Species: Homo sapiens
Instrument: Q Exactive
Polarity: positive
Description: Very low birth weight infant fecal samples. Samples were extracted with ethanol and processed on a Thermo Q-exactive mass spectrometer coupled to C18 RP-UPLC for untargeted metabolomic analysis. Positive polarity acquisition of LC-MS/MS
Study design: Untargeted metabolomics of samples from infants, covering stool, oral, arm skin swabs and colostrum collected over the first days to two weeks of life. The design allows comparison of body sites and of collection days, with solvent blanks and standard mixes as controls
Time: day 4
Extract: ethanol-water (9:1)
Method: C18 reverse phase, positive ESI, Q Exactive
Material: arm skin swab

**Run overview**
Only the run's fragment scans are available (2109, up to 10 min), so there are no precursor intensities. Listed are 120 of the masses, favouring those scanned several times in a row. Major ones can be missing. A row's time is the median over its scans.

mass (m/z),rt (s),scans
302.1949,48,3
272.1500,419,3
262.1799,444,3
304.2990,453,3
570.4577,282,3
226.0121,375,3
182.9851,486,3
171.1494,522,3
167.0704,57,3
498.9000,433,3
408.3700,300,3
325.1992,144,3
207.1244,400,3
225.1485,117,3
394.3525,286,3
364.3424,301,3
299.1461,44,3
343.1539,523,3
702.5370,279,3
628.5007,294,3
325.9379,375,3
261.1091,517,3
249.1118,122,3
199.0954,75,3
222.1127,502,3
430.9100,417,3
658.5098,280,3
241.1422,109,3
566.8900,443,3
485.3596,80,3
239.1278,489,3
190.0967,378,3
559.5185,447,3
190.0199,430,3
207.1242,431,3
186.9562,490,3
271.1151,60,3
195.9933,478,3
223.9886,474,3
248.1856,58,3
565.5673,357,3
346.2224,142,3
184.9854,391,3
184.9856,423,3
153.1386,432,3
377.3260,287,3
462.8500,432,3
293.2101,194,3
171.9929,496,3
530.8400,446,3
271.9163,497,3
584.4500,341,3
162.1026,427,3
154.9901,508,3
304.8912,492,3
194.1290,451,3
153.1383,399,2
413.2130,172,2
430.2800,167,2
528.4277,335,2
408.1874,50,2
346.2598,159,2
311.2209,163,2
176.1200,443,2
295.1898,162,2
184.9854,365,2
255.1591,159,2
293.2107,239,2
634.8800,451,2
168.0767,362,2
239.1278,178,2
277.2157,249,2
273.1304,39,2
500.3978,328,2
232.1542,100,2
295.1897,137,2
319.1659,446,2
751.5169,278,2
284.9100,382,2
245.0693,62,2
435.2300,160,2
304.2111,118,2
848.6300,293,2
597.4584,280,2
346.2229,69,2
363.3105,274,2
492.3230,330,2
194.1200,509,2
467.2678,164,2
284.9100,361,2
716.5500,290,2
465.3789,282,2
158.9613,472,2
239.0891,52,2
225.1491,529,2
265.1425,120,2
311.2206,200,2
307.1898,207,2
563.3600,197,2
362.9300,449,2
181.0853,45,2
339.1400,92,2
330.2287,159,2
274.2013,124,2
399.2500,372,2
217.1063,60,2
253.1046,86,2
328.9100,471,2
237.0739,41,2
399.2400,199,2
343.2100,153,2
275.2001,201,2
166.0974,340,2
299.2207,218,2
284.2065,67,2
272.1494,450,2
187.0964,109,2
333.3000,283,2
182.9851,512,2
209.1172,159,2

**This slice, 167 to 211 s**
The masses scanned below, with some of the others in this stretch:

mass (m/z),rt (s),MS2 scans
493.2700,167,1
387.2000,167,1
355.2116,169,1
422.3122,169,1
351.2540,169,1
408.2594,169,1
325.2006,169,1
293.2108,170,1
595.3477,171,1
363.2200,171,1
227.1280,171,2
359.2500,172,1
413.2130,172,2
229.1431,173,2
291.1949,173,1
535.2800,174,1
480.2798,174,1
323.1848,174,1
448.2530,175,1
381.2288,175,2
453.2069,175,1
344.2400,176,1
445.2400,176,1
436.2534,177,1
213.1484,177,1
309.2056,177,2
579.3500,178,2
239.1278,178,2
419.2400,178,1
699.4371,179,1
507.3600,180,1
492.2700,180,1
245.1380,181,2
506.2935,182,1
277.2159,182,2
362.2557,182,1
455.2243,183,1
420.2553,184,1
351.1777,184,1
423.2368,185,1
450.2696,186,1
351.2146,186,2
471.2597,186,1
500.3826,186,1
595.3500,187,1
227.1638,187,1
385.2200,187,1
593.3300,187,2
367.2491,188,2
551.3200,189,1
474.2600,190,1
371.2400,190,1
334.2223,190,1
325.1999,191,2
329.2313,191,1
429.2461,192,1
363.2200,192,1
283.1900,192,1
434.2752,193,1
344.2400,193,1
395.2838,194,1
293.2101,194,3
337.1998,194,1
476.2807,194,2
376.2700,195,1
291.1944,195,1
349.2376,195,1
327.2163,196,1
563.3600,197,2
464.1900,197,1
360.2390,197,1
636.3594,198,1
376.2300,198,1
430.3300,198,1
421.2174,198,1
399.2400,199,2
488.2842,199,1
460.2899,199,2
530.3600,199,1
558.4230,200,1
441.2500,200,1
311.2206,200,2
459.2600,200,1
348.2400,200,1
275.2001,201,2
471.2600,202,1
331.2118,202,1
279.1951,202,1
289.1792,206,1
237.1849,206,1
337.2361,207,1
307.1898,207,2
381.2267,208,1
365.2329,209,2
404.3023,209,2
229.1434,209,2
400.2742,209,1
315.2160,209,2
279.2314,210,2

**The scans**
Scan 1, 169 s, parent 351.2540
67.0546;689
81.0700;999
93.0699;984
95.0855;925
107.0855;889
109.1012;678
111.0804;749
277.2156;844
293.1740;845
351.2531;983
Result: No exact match. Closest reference: FA 18:3;O ([M+H]+ 295.2268), shifted by +56.0262 (+C3H4O). Ion C21H35O4+, neutral C21H34O4. The link is tentative.
Fragment ions:
  67.0546 = C5H7+
  81.0700 = C6H9+
  93.0699 = C7H9+
  95.0855 = C7H11+
  107.0855 = C8H11+
  109.1012 = C8H13+
  111.0804 = C7H11O+
  277.2156 = C18H29O2+ loss of C3H6O2
  351.2531 = C21H35O4+ (precursor)

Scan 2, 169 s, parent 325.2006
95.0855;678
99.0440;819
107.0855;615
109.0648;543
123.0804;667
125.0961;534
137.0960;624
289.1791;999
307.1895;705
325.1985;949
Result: The ion is C18H29O5+. Estimated probability 1.00.
Fragment ions:
  95.0855 = C7H11+
  99.0440 = C5H7O2+
  107.0855 = C8H11+
  109.0648 = C7H9O+
  137.0960 = C9H13O+
  289.1791 = C18H25O3+ loss of 2 H2O
  307.1895 = C18H27O4+ loss of H2O
  325.1985 = C18H29O5+ (precursor)

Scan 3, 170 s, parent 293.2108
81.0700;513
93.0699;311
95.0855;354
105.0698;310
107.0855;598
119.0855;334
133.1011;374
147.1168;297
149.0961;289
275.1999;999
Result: The ion is C18H29O3+. Estimated probability 1.00.
Fragment ions:
  81.0700 = C6H9+
  93.0699 = C7H9+
  95.0855 = C7H11+
  105.0698 = C8H9+
  107.0855 = C8H11+
  119.0855 = C9H11+
  133.1011 = C10H13+
  147.1168 = C11H15+
  149.0961 = C10H13O+
  275.1999 = C18H27O2+ loss of H2O

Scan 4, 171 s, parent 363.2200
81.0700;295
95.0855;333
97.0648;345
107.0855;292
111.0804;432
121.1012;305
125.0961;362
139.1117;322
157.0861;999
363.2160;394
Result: Best ion formula, uncertain: C21H31O5+. Estimated probability 0.75.
Fragment ions:
  81.0700 = C6H9+
  95.0855 = C7H11+
  97.0648 = C6H9O+
  107.0855 = C8H11+
  111.0804 = C7H11O+
  139.1117 = C9H15O+
  157.0861 = C8H13O3+
  363.2160 = C21H31O5+ (precursor)

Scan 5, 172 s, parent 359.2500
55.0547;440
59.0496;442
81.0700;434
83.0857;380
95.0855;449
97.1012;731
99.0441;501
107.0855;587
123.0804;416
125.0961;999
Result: By mass alone: 107.0855 C8H11+, 97.1012 C7H13+, 95.0855 C7H11+, 83.0857 C6H11+, 81.0700 C6H9+, 59.0496 C3H7O+, 55.0547 C4H7+.

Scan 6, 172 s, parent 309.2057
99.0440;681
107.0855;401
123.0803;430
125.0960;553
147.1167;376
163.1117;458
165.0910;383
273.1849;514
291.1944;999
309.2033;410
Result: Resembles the [M+H-H2O]+ spectrum of FA 18:3;O2 (m/z 293.2111); the precursor differs by +O. That gives C18H29O4+. The link is tentative.
Fragment ions:
  99.0440 = C5H7O2+
  107.0855 = C8H11+
  147.1167 = C11H15+
  163.1117 = C11H15O+
  165.0910 = C10H13O2+
  291.1944 = C18H27O3+ loss of H2O
  309.2033 = C18H29O4+ (precursor)

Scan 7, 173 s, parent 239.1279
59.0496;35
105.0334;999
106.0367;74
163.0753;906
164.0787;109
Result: C13H19O4+; most likely C13H18O4 as [M+H]+. No structure assigned. Estimated probability 0.97. Likely class: Benzene and substituted derivatives.
Fragment ions:
  105.0334 = C7H5O+
  163.0753 = C10H11O2+ loss of C3H8O2

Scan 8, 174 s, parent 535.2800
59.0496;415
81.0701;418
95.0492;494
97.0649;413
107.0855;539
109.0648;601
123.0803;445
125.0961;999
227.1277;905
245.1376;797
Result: By mass alone: 107.0855 C8H11+, 81.0701 C6H9+, 59.0496 C3H7O+. Ranked ion formulas (unconfirmed): C29H44O7P+, score 0.12.

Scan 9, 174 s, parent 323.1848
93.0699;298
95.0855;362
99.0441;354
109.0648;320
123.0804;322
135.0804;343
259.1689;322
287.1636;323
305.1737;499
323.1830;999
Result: The ion is C18H27O5+. Estimated probability 0.98.
Fragment ions:
  93.0699 = C7H9+
  95.0855 = C7H11+
  99.0441 = C5H7O2+
  109.0648 = C7H9O+
  135.0804 = C9H11O+
  259.1689 = C17H23O2+ loss of CH2O2 + H2O
  287.1636 = C18H23O3+ loss of 2 H2O
  305.1737 = C18H25O4+ loss of H2O
  323.1830 = C18H27O5+ (precursor)

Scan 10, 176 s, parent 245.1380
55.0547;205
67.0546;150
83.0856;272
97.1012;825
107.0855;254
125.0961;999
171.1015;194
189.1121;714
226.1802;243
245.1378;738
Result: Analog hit: Diethyl 2-methyl-3-oxosuccinate | CCOC(=O)C(=O)C(C)C(=O)OCC | [M+H]+ | delta +42.0470 | +C3H6. Likely C12H20O5, observed as [M+H]+. The scaffold is a hypothesis.
Fragment ions:
  55.0547 = C4H7+
  67.0546 = C5H7+
  83.0856 = C6H11+
  97.1012 = C7H13+
  107.0855 = C8H11+
  171.1015 = C9H15O3+ loss of C3H6O2
  189.1121 = C9H17O4+ loss of C3H4O
  245.1378 = C12H21O5+ (precursor)

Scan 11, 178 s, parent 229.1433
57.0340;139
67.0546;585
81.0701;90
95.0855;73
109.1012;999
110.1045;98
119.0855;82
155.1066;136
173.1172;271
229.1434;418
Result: C12H21O4+; most likely C12H20O4 as [M+H]+. No structure assigned. Estimated probability 0.96.
Fragment ions:
  57.0340 = C3H5O+
  67.0546 = C5H7+
  81.0701 = C6H9+
  95.0855 = C7H11+
  109.1012 = C8H13+
  119.0855 = C9H11+
  155.1066 = C9H15O2+ loss of C3H6O2
  173.1172 = C9H17O3+ loss of C3H4O
  229.1434 = C12H21O4+ (precursor)

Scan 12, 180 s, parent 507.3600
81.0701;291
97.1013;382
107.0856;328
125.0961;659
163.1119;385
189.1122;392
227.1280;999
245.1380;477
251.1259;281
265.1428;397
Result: By mass alone: 107.0856 C8H11+, 97.1013 C7H13+, 81.0701 C6H9+.

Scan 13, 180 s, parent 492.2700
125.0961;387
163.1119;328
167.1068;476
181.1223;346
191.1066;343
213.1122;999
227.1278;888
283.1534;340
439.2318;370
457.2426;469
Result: Ranked ion formulas (unconfirmed): C25H38N3O7+, score 0.09.

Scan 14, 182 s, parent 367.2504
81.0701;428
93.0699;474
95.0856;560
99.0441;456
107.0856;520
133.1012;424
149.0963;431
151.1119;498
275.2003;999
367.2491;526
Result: The ion is C21H35O5+. Estimated probability 0.99.
Fragment ions:
  81.0701 = C6H9+
  93.0699 = C7H9+
  95.0856 = C7H11+
  99.0441 = C5H7O2+
  107.0856 = C8H11+
  133.1012 = C10H13+
  149.0963 = C10H13O+
  151.1119 = C10H15O+
  275.2003 = C18H27O2+ loss of C3H8O3
  367.2491 = C21H35O5+ (precursor)

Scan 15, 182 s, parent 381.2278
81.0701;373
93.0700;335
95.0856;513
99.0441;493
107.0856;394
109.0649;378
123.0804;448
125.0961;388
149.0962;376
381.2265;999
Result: The ion is C21H33O6+. Estimated probability 0.92.
Fragment ions:
  81.0701 = C6H9+
  93.0700 = C7H9+
  95.0856 = C7H11+
  99.0441 = C5H7O2+
  107.0856 = C8H11+
  109.0649 = C7H9O+
  149.0962 = C10H13O+
  381.2265 = C21H33O6+ (precursor)

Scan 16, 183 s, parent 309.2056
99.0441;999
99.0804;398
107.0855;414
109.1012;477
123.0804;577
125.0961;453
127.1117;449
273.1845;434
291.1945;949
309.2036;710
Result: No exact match. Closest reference: FA 18:3;O2 ([M+H-H2O]+ 293.2111), shifted by +15.9949 (+O). That gives C18H29O4+. The link is tentative.
Fragment ions:
  99.0441 = C5H7O2+
  99.0804 = C6H11O+
  107.0855 = C8H11+
  109.1012 = C8H13+
  291.1945 = C18H27O3+ loss of H2O
  309.2036 = C18H29O4+ (precursor)

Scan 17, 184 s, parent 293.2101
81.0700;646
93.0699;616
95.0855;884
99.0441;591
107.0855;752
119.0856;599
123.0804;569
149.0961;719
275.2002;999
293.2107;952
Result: The ion is C18H29O3+. Estimated probability 1.00.
Fragment ions:
  81.0700 = C6H9+
  93.0699 = C7H9+
  95.0855 = C7H11+
  99.0441 = C5H7O2+
  107.0855 = C8H11+
  119.0856 = C9H11+
  149.0961 = C10H13O+
  275.2002 = C18H27O2+ loss of H2O
  293.2107 = C18H29O3+ (precursor)

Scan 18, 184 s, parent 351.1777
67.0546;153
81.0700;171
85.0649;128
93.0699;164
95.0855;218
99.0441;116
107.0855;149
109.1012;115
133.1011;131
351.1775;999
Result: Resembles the [M+Na]+ spectrum of a known compound (CC(=O)OC1C(O)C(C)(O)C(C=CC(=O)O)C2(C)CCCC(C)(C)C12, m/z 377.1935); the precursor differs by -C2H2. So [M+Na]+ of C17H28O6. Treat the relationship as a lead only.
Fragment ions:
  67.0546 = C5H7+
  81.0700 = C6H9+
  85.0649 = C5H9O+
  93.0699 = C7H9+
  95.0855 = C7H11+
  99.0441 = C5H7O2+
  107.0855 = C8H11+
  109.1012 = C8H13+
  133.1011 = C10H13+
  351.1775 = C17H28NaO6+ (precursor)

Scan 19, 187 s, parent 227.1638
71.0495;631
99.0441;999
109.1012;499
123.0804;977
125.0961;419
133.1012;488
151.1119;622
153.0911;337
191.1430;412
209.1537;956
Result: C13H23O3+; most likely C13H22O3 as [M+H]+. No structure assigned. Estimated probability 0.94.
Ranked candidates for C13H22O3 [M+H]+:
  18% 6,6-dimethyl-2,5,10-undecanetrione, CC(=O)CCCC(C)(C)C(=O)CCC(C)=O
  82% something else
Fragment ions:
  71.0495 = C4H7O+
  99.0441 = C5H7O2+
  109.1012 = C8H13+
  133.1012 = C10H13+
  151.1119 = C10H15O+ loss of C3H8O2
  153.0911 = C9H13O2+ loss of C4H10O
  191.1430 = C13H19O+ loss of 2 H2O
  209.1537 = C13H21O2+ loss of H2O

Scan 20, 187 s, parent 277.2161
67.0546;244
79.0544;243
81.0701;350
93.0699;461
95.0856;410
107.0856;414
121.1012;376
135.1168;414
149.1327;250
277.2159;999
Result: The ion is C18H29O2+. Estimated probability 1.00.
Fragment ions:
  67.0546 = C5H7+
  79.0544 = C6H7+
  81.0701 = C6H9+
  93.0699 = C7H9+
  95.0856 = C7H11+
  107.0856 = C8H11+
  135.1168 = C10H15+
  149.1327 = C11H17+
  277.2159 = C18H29O2+ (precursor)

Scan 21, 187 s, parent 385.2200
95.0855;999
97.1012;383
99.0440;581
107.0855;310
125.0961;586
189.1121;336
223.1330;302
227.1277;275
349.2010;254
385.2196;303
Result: The ion is C20H33O7+. Another ion of the same compound would help confirm this. Estimated probability 0.92.
Fragment ions:
  95.0855 = C7H11+
  97.1012 = C7H13+
  99.0440 = C5H7O2+
  107.0855 = C8H11+
  189.1121 = C9H17O4+
  223.1330 = C13H19O3+
  227.1277 = C12H19O4+
  349.2010 = C20H29O5+ loss of 2 H2O
  385.2196 = C20H33O7+ (precursor)

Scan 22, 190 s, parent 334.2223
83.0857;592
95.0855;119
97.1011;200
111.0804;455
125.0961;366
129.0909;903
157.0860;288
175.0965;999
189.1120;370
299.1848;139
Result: C16H32NO6+; most likely C16H28O6 as [M+NH4]+. No structure assigned. Estimated probability 0.99.
Fragment ions:
  83.0857 = C6H11+
  95.0855 = C7H11+
  97.1011 = C7H13+
  111.0804 = C7H11O+
  129.0909 = C7H13O2+
  157.0860 = C8H13O3+
  175.0965 = C8H15O4+
  189.1120 = C9H17O4+
  299.1848 = C16H27O5+ loss of H2O + NH3

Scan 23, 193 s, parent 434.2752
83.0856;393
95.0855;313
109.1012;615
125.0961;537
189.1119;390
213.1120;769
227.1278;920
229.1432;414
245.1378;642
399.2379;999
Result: C21H40NO8+; most likely C21H36O8 as [M+NH4]+. No structure assigned. Estimated probability 0.98.
Fragment ions:
  83.0856 = C6H11+
  95.0855 = C7H11+
  109.1012 = C8H13+
  189.1119 = C9H17O4+
  213.1120 = C11H17O4+
  227.1278 = C12H19O4+
  229.1432 = C12H21O4+
  245.1378 = C12H21O5+
  399.2379 = C21H35O7+ loss of H2O + NH3

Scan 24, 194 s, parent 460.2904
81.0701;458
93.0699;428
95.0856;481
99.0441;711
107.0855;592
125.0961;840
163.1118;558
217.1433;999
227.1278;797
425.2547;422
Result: C23H42NO8+; most likely C23H38O8 as [M+NH4]+. No structure assigned. Estimated probability 0.97.
Fragment ions:
  81.0701 = C6H9+
  93.0699 = C7H9+
  95.0856 = C7H11+
  99.0441 = C5H7O2+
  107.0855 = C8H11+
  163.1118 = C11H15O+
  217.1433 = C11H21O4+
  227.1278 = C12H19O4+
  425.2547 = C23H37O7+ loss of H2O + NH3

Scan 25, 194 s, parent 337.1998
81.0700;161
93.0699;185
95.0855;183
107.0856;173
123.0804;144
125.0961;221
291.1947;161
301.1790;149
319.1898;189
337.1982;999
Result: Best ion formula, uncertain: C19H29O5+. Estimated probability 0.78.
Fragment ions:
  81.0700 = C6H9+
  93.0699 = C7H9+
  95.0855 = C7H11+
  107.0856 = C8H11+
  291.1947 = C18H27O3+ loss of CH2O2
  301.1790 = C19H25O3+ loss of 2 H2O
  319.1898 = C19H27O4+ loss of H2O
  337.1982 = C19H29O5+ (precursor)

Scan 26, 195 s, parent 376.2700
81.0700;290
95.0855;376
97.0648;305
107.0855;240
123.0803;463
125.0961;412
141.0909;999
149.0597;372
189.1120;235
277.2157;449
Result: The ion is C19H38NO6+. Another ion of the same compound would help confirm this. Estimated probability 0.92.
Fragment ions:
  81.0700 = C6H9+
  95.0855 = C7H11+
  97.0648 = C6H9O+
  107.0855 = C8H11+
  141.0909 = C8H13O2+
  149.0597 = C9H9O2+
  189.1120 = C9H17O4+
  277.2157 = C18H29O2+

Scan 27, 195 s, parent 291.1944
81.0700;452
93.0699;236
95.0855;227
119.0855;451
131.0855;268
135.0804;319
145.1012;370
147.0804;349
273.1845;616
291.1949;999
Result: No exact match. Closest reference: FA 18:3;O2 ([M+H-H2O]+ 293.2111), shifted by -2.0157 (-H2). That gives C18H27O3+. Treat the relationship as a lead only.
Fragment ions:
  81.0700 = C6H9+
  93.0699 = C7H9+
  95.0855 = C7H11+
  119.0855 = C9H11+
  131.0855 = C10H11+
  135.0804 = C9H11O+
  145.1012 = C11H13+
  147.0804 = C10H11O+
  273.1845 = C18H25O2+ loss of H2O
  291.1949 = C18H27O3+ (precursor)

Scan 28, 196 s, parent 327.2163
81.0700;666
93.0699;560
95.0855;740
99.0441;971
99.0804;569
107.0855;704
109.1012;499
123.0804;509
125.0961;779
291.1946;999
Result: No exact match. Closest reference: FA 18:3;O2 ([M+H-H2O]+ 293.2111), shifted by +34.0055 (+H2O2). That gives C18H31O5+. The link is tentative.
Fragment ions:
  81.0700 = C6H9+
  93.0699 = C7H9+
  95.0855 = C7H11+
  107.0855 = C8H11+
  109.1012 = C8H13+

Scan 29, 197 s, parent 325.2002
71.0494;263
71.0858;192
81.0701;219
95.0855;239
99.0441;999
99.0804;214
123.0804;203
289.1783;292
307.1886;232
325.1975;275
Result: The ion is C18H29O5+. Estimated probability 0.96.
Fragment ions:
  71.0494 = C4H7O+
  71.0858 = C5H11+
  81.0701 = C6H9+
  95.0855 = C7H11+
  99.0441 = C5H7O2+
  99.0804 = C6H11O+
  289.1783 = C18H25O3+ loss of 2 H2O
  307.1886 = C18H27O4+ loss of H2O
  325.1975 = C18H29O5+ (precursor)

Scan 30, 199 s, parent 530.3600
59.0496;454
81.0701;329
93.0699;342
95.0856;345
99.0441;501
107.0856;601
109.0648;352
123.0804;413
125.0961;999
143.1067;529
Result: By mass alone: 107.0856 C8H11+, 95.0856 C7H11+, 93.0699 C7H9+, 81.0701 C6H9+, 59.0496 C3H7O+. Ranked ion formulas (unconfirmed): C28H53NO6P+, score 0.45.

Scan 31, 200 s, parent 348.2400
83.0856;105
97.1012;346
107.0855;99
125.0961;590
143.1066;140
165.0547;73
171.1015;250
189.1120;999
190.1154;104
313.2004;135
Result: C17H34NO6+; most likely C17H30O6 as [M+NH4]+. No structure assigned. Estimated probability 0.95. Likely class: Fatty Acyls.
Fragment ions:
  83.0856 = C6H11+
  97.1012 = C7H13+
  107.0855 = C8H11+
  143.1066 = C8H15O2+
  165.0547 = C9H9O3+
  171.1015 = C9H15O3+
  189.1120 = C9H17O4+
  313.2004 = C17H29O5+ loss of H2O + NH3

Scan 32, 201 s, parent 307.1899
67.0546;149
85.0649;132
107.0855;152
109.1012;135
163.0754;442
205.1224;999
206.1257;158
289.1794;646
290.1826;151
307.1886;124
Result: The ion is C18H27O4+. Estimated probability 1.00.
Fragment ions:
  67.0546 = C5H7+
  85.0649 = C5H9O+
  107.0855 = C8H11+
  109.1012 = C8H13+
  163.0754 = C10H11O2+
  205.1224 = C13H17O2+
  289.1794 = C18H25O3+ loss of H2O
  307.1886 = C18H27O4+ (precursor)

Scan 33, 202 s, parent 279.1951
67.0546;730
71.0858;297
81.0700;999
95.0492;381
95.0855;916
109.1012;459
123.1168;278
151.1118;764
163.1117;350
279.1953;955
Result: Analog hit: FA 18:3;O | [M+H]+ | delta -16.0313 | -CH4. Ion C17H27O3+, neutral C17H26O3. The formula is firmer than the structure.
Fragment ions:
  67.0546 = C5H7+
  71.0858 = C5H11+
  81.0700 = C6H9+
  95.0492 = C6H7O+
  95.0855 = C7H11+
  109.1012 = C8H13+
  123.1168 = C9H15+
  151.1118 = C10H15O+
  163.1117 = C11H15O+
  279.1953 = C17H27O3+ (precursor)

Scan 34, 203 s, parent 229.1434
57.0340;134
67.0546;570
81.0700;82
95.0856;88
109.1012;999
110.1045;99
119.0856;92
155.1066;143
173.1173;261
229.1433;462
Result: C12H21O4+; most likely C12H20O4 as [M+H]+. No structure assigned. Estimated probability 0.96.
Fragment ions:
  57.0340 = C3H5O+
  67.0546 = C5H7+
  81.0700 = C6H9+
  95.0856 = C7H11+
  109.1012 = C8H13+
  119.0856 = C9H11+
  155.1066 = C9H15O2+ loss of C3H6O2
  173.1173 = C9H17O3+ loss of C3H4O
  229.1433 = C12H21O4+ (precursor)

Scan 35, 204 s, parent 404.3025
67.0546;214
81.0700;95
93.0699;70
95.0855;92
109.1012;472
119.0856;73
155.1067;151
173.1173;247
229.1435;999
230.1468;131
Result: C21H42NO6+; most likely C21H38O6 as [M+NH4]+. No structure assigned. Estimated probability 0.98.
Fragment ions:
  67.0546 = C5H7+
  81.0700 = C6H9+
  93.0699 = C7H9+
  95.0855 = C7H11+
  109.1012 = C8H13+
  119.0856 = C9H11+
  155.1067 = C9H15O2+
  173.1173 = C9H17O3+
  229.1435 = C12H21O4+

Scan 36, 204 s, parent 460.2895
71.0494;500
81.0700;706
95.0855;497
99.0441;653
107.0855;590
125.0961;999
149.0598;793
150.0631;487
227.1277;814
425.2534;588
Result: C23H42NO8+; most likely C23H38O8 as [M+NH4]+. No structure assigned. Estimated probability 0.77.
Fragment ions:
  71.0494 = C4H7O+
  81.0700 = C6H9+
  95.0855 = C7H11+
  99.0441 = C5H7O2+
  107.0855 = C8H11+
  149.0598 = C9H9O2+
  227.1277 = C12H19O4+
  425.2534 = C23H37O7+ loss of H2O + NH3

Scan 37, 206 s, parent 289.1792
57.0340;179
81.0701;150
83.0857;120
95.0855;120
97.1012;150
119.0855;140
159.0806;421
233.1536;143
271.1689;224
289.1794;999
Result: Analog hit: FA 18:3;O2 | [M+H-H2O]+ | delta -4.0313 | -H4. Ion formula C18H25O3+. Treat the relationship as a lead only.
Fragment ions:
  57.0340 = C3H5O+
  81.0701 = C6H9+
  83.0857 = C6H11+
  95.0855 = C7H11+
  97.1012 = C7H13+
  119.0855 = C9H11+
  159.0806 = C11H11O+
  271.1689 = C18H23O2+ loss of H2O
  289.1794 = C18H25O3+ (precursor)

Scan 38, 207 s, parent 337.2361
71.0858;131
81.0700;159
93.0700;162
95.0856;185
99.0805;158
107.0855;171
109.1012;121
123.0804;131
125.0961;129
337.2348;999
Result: The ion is C20H33O4+. Estimated probability 0.96.
Fragment ions:
  71.0858 = C5H11+
  81.0700 = C6H9+
  93.0700 = C7H9+
  95.0856 = C7H11+
  99.0805 = C6H11O+
  107.0855 = C8H11+
  109.1012 = C8H13+
  337.2348 = C20H33O4+ (precursor)

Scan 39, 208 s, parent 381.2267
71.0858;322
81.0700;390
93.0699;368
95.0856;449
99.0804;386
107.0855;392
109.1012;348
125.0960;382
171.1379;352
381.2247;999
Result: Best ion formula, uncertain: C21H33O6+. Estimated probability 0.64.
Fragment ions:
  71.0858 = C5H11+
  81.0700 = C6H9+
  93.0699 = C7H9+
  95.0856 = C7H11+
  99.0804 = C6H11O+
  107.0855 = C8H11+
  109.1012 = C8H13+
  171.1379 = C10H19O2+
  381.2247 = C21H33O6+ (precursor)

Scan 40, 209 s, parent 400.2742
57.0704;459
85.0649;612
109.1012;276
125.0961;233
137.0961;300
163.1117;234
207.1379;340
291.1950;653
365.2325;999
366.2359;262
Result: By mass alone: 109.1012 C8H13+, 57.0704 C4H9+.

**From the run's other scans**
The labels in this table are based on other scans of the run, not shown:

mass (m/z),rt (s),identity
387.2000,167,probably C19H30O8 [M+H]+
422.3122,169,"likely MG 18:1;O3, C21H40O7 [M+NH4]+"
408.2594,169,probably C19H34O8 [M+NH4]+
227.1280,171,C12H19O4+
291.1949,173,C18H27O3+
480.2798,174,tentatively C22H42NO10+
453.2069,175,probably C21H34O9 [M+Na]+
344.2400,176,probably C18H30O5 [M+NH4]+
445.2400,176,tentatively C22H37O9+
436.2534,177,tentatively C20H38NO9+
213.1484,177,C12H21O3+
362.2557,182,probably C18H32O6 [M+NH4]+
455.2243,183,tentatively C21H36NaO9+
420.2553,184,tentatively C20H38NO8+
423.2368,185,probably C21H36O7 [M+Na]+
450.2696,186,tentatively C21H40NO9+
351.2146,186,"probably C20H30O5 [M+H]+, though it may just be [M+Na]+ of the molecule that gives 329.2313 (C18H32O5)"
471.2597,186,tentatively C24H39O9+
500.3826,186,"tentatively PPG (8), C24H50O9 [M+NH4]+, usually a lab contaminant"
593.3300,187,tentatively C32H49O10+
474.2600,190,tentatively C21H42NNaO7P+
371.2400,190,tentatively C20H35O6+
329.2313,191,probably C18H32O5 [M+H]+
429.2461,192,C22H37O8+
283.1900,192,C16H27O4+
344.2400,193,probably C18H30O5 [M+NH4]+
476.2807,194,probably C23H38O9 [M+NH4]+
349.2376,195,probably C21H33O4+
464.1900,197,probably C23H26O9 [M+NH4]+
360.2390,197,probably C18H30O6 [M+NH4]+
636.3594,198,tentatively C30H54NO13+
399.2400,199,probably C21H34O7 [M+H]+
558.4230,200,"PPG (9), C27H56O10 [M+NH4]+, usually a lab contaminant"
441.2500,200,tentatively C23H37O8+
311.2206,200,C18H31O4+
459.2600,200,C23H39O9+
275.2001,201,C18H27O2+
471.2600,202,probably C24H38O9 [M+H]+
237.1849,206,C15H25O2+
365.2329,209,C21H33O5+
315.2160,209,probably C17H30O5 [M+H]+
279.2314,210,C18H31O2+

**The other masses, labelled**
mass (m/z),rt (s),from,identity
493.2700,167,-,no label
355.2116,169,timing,probably [M+H-2H2O]+ of the molecule that gives 408.2594 (C19H34O8)
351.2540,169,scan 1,probably C21H34O4 [M+H]+
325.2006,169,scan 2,C18H29O5+
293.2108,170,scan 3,C18H29O3+
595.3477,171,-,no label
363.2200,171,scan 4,tentatively C21H31O5+
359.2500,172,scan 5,no label
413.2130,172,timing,probably [M+Na]+ of the molecule that gives 408.2594 (C19H34O8)
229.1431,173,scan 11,probably C12H20O4 [M+H]+
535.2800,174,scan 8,no label
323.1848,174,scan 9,C18H27O5+
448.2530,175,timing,probably [M+NH4]+ of the molecule that gives 453.2069 (C21H34O9)
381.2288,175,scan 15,C21H33O6+
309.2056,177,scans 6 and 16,C18H29O4+
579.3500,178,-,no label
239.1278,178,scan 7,probably C13H18O4 [M+H]+
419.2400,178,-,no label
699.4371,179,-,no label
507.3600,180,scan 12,no label
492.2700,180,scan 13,no label
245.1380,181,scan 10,probably C12H20O5 [M+H]+
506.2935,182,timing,probably [2M+NH4]+ of the molecule that gives 245.1380 (C12H20O5)
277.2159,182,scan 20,C18H29O2+
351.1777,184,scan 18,probably C17H28O6 [M+Na]+
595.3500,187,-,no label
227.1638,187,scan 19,probably C13H22O3 [M+H]+
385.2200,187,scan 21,probably C20H33O7+
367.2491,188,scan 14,C21H35O5+
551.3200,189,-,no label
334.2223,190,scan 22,probably C16H28O6 [M+NH4]+
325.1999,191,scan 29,C18H29O5+
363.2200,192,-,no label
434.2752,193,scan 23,probably C21H36O8 [M+NH4]+
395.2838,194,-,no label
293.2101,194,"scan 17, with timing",probably [M+H-2H2O]+ of the molecule that gives 329.2313 (C18H32O5)
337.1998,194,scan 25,tentatively C19H29O5+
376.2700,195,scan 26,probably C19H38NO6+
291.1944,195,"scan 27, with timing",probably [M+H-2H2O]+ of the molecule that gives 344.2400 (C18H30O5)
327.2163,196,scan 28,C18H31O5+
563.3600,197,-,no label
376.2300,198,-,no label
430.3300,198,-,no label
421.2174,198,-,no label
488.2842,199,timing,probably [M+NH4]+ of the molecule that gives 471.2600 (C24H38O9)
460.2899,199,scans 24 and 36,probably C23H38O8 [M+NH4]+
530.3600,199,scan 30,no label
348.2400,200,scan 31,probably C17H30O6 [M+NH4]+
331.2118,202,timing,probably [M+H]+ of the molecule that gives 348.2400 (C17H30O6)
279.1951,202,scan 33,probably C17H26O3 [M+H]+
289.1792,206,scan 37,C18H25O3+
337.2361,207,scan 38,C20H33O4+
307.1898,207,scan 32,C18H27O4+
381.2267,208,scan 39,tentatively C21H33O6+
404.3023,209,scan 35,probably C21H38O6 [M+NH4]+
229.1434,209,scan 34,probably C12H20O4 [M+H]+
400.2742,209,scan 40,no label

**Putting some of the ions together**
- At 169 s, 3 masses probably come from one molecule, C19H34O8: 408.2594 [M+NH4]+, 413.2130 [M+Na]+ and 355.2116 [M+H-2H2O]+.
- At 175 s, 2 masses probably come from one molecule, C21H34O9: 453.2069 [M+Na]+ and 448.2530 [M+NH4]+.
- At 181 s, 2 masses probably come from one molecule, C12H20O5: 245.1380 [M+H]+ and 506.2935 [2M+NH4]+.
- At 191 s, 2 masses probably come from one molecule, C18H32O5: 329.2313 [M+H]+ and 293.2101 [M+H-2H2O]+.
- At 193 s, 2 masses probably come from one molecule, C18H30O5: 344.2400 [M+NH4]+ and 291.1944 [M+H-2H2O]+.
- At 200 s, 2 masses probably come from one molecule, C17H30O6: 348.2400 [M+NH4]+ and 331.2118 [M+H]+.
- At 202 s, 2 masses probably come from one molecule, C24H38O9: 471.2600 [M+H]+ and 488.2842 [M+NH4]+.